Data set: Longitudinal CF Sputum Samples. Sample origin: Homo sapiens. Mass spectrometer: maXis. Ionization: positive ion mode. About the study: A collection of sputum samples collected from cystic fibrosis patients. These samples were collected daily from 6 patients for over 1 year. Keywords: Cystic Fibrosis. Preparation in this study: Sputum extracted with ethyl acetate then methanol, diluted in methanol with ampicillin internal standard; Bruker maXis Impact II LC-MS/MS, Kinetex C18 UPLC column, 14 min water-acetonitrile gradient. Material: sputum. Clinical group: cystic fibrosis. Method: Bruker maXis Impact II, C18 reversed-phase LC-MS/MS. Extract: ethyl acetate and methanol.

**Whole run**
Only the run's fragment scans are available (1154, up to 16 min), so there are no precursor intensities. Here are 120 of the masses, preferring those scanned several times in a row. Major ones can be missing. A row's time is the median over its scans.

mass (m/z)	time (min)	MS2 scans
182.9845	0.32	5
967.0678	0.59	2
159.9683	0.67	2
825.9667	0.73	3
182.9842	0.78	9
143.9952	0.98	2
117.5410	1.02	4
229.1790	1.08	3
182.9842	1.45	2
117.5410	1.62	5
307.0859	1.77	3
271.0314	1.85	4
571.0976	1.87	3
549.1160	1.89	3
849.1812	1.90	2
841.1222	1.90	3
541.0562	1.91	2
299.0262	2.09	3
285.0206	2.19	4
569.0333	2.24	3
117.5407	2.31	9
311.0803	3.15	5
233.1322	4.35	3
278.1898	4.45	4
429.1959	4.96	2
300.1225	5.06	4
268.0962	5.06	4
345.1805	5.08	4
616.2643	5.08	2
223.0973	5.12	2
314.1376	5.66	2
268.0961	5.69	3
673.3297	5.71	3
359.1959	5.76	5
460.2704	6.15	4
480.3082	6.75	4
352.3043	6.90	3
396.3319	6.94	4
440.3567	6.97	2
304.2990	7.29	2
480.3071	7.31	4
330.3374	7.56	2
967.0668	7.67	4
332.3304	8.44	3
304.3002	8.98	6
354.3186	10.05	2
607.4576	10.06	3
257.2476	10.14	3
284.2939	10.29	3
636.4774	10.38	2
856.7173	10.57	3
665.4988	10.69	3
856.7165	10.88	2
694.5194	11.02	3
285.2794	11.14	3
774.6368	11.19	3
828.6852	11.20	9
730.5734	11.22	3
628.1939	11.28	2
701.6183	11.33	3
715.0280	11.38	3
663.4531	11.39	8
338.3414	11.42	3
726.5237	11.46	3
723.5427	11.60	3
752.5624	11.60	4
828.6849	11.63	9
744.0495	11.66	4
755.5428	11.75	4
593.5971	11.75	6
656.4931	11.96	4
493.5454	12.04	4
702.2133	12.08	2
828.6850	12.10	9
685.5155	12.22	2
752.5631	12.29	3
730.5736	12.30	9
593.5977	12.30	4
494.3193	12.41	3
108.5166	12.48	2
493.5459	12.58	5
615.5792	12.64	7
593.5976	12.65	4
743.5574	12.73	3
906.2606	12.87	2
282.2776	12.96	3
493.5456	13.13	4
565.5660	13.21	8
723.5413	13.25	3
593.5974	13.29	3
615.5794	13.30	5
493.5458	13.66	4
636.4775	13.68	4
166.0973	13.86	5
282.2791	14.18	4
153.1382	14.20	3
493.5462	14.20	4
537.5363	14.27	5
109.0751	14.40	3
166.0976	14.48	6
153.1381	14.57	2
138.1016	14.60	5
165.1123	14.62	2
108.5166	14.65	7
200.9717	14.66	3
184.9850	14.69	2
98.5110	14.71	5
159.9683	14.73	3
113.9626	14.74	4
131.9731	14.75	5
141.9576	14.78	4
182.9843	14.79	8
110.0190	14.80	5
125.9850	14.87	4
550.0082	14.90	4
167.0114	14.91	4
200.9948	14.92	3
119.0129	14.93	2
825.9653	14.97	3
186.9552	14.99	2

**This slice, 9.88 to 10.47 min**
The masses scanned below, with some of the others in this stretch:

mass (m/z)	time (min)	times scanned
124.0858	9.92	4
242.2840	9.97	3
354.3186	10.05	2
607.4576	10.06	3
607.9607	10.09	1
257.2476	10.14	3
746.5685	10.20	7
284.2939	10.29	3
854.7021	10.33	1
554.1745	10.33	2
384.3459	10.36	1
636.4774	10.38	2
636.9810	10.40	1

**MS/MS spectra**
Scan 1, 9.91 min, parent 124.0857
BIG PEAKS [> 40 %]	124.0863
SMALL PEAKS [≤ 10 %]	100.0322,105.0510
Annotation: Best ion formula, uncertain: C6H10N3+. A better scan would help confirm this.

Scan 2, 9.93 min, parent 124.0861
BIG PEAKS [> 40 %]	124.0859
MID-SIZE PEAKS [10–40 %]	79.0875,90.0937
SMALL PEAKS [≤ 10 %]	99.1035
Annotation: Best ion formula, uncertain: C6H10N3+. A better scan would help confirm this.

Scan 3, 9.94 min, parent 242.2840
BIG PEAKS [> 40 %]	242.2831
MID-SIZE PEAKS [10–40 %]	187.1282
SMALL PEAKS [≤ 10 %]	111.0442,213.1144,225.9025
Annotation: Best ion formula, uncertain: C16H36N+.

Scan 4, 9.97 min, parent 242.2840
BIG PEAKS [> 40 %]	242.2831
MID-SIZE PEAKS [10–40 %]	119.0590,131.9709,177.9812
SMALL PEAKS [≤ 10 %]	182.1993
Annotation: Best ion formula, uncertain: C16H36N+.

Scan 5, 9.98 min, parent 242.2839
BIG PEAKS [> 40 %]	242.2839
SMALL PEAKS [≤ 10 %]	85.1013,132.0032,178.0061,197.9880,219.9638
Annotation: Best ion formula, uncertain: C16H36N+.

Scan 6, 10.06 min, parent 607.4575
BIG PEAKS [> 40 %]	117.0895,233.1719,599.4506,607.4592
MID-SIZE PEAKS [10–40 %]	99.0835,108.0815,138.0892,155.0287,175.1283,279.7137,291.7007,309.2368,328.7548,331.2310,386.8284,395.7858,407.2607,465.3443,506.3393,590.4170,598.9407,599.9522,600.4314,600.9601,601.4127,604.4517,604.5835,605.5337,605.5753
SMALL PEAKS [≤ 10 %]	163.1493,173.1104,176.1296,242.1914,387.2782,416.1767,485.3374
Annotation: Best ion formula, uncertain: C36H63O7+. Some main peaks are unassigned, so the spectrum may be mixed.

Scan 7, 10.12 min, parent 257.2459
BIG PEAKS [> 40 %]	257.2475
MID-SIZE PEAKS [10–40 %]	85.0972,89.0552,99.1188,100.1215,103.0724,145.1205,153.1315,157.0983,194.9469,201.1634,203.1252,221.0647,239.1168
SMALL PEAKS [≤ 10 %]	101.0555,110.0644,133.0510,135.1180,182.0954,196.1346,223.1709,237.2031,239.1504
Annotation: Best ion formula, uncertain: C16H33O2+. A better scan would help confirm this. Some main peaks are unassigned, so the spectrum may be mixed.

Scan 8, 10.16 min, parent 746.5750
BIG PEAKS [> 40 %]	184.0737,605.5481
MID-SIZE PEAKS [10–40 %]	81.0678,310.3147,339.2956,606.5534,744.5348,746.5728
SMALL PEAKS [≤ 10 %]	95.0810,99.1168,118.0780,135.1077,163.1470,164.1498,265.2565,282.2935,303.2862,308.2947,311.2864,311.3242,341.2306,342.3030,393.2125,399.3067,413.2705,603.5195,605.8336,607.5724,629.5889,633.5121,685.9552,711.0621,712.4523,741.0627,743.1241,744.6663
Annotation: The ion is C41H81NO8P+. A better scan would help confirm this. Estimated probability 0.96.
Peak formulas, by exact mass:
746.5728 C41H81NO8P+ precursor
605.5481 C39H73O4+
308.2947 C20H38NO+
303.2862 C18H39O3+

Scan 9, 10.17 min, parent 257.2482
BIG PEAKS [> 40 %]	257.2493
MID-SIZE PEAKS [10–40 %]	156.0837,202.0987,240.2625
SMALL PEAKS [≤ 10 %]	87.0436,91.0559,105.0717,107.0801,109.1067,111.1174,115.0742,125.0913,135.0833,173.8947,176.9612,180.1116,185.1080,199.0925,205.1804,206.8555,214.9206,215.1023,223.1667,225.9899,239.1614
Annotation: Best ion formula, uncertain: C16H33O2+. A better scan would help confirm this.

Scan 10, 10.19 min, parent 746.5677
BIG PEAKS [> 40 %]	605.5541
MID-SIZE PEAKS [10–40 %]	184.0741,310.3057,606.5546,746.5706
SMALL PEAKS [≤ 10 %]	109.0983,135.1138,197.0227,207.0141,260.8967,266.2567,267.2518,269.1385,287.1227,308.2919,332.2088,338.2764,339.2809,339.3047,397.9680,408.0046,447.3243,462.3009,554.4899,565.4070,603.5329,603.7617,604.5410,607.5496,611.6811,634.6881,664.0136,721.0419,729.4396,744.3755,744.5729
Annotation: The ion is C41H81NO8P+. Estimated probability 0.99.
Peak formulas, by exact mass:
746.5706 C41H81NO8P+ precursor
605.5541 C39H73O4+
604.5410 C35H75NO4P+
603.5329 C39H71O4+
447.3243 C24H48O5P+
339.3047 C25H39+
308.2919 C20H38NO+
287.1227 C10H24O7P+
269.1385 C14H21O5+

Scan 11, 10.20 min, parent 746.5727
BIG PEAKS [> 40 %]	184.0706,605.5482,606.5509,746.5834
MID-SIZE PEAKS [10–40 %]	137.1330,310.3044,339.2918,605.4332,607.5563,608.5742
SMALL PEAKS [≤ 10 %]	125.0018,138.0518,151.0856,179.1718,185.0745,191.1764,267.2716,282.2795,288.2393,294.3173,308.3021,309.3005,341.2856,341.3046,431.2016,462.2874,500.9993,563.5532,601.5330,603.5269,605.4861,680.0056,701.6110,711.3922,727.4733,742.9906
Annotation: Best ion formula, uncertain: C41H81NO8P+. Estimated probability 0.88. Likely class: Glycerophospholipids.
Peak formulas, by exact mass:
605.5482 C39H73O4+
605.4861 C34H70O6P+
341.3046 C21H41O3+
341.2856 C24H37O+
294.3173 C20H40N+
282.2795 C18H36NO+
137.1330 C10H17+

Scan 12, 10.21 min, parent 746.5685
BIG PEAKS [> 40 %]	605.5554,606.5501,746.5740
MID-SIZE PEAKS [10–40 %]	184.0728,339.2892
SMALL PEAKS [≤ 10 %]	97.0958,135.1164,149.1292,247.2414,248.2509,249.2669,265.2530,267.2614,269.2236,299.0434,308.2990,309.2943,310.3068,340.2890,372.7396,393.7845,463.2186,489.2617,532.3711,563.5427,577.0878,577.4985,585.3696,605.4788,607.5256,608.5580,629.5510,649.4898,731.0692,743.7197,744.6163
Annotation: The ion is C41H81NO8P+. Estimated probability 0.98.
Peak formulas, by exact mass:
746.5740 C41H81NO8P+ precursor
608.5580 C38H74NO4+
607.5256 C38H71O5+
532.3711 C28H55NO6P+
339.2892 C21H39O3+
310.3068 C20H40NO+
269.2236 C20H29+
265.2530 C18H33O+
247.2414 C18H31+
184.0728 C5H15NO4P+
135.1164 C10H15+

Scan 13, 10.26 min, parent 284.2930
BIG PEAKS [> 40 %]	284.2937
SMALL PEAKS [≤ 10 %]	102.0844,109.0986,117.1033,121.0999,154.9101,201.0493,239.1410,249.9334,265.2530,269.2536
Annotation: Best ion formula, uncertain: C18H38NO+. A better scan would help confirm this.

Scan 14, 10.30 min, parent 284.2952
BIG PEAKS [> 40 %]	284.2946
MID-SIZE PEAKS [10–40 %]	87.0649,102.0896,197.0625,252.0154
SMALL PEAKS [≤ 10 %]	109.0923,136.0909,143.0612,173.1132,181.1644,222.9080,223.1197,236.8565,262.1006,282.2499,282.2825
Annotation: Best ion formula, uncertain: C18H38NO+.

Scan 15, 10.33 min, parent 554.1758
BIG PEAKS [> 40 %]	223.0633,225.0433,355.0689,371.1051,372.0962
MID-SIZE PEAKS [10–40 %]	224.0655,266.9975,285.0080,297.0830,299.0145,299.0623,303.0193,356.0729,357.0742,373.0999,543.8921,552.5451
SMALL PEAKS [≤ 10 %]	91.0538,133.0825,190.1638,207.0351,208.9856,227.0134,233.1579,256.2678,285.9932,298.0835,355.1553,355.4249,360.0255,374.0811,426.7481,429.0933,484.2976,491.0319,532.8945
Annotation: Reads as siloxane background ion. Estimated probability 0.95.

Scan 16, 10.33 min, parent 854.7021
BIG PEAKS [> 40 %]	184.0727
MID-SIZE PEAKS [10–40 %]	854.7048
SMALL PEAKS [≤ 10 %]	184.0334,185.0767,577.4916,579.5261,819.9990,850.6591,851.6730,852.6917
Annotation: Level 3: PC O-42:3 | C50H96NO7P | [M+H]+.
Peak formulas, by exact mass:
854.7048 C50H97NO7P+ precursor
184.0727 C5H15NO4P+

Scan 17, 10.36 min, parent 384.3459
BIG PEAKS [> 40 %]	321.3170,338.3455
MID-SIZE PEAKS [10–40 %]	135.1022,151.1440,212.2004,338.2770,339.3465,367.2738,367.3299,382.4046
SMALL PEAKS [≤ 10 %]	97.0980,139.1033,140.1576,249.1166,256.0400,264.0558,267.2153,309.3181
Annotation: Best ion formula, uncertain: C23H46NO3+.

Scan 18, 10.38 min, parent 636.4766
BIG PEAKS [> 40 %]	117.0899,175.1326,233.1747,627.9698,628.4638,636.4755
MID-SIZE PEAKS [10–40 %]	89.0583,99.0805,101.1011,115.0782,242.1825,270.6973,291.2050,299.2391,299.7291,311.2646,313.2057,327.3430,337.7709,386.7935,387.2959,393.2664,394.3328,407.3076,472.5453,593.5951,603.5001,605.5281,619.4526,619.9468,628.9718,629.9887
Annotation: Mass differences fit NH3 to 619.4526. Low-mass fragments fit 89.0583 C4H9O2+. No formula scored well. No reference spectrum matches.

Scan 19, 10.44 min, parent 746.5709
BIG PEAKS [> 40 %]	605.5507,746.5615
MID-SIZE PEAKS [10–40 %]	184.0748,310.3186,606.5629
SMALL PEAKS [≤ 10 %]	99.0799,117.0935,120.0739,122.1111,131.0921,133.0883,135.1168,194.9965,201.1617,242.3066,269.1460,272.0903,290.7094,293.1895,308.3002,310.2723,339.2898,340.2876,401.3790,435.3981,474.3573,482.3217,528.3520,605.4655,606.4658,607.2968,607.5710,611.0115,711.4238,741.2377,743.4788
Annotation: The ion is C41H81NO8P+. Estimated probability 0.99.
Peak formulas, by exact mass:
746.5615 C41H81NO8P+ precursor
605.5507 C39H73O4+
401.3790 C28H49O+
339.2898 C21H39O3+
310.2723 C19H36NO2+
184.0748 C12H10NO+
99.0799 C6H11O+

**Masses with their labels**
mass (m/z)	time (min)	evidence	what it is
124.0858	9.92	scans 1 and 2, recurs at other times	tentatively C6H10N3+ (perhaps background, or a peak's tail)
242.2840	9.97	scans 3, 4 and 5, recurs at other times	tentatively C16H36N+ (perhaps background, or a peak's tail)
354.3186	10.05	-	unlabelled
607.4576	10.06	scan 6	tentatively C36H63O7+ (the spectrum may be mixed)
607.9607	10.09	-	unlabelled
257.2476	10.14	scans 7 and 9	tentatively C16H33O2+ (the spectrum may be mixed)
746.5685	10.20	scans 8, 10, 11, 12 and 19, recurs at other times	probably C41H81NO8P+ (perhaps background, or a peak's tail)
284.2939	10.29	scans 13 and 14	tentatively C18H38NO+
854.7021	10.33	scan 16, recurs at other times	PC O-42:3, C50H96NO7P [M+H]+ (perhaps background, or a peak's tail)
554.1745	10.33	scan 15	probably a siloxane background ion
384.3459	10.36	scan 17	tentatively C23H46NO3+
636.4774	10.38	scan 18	unlabelled
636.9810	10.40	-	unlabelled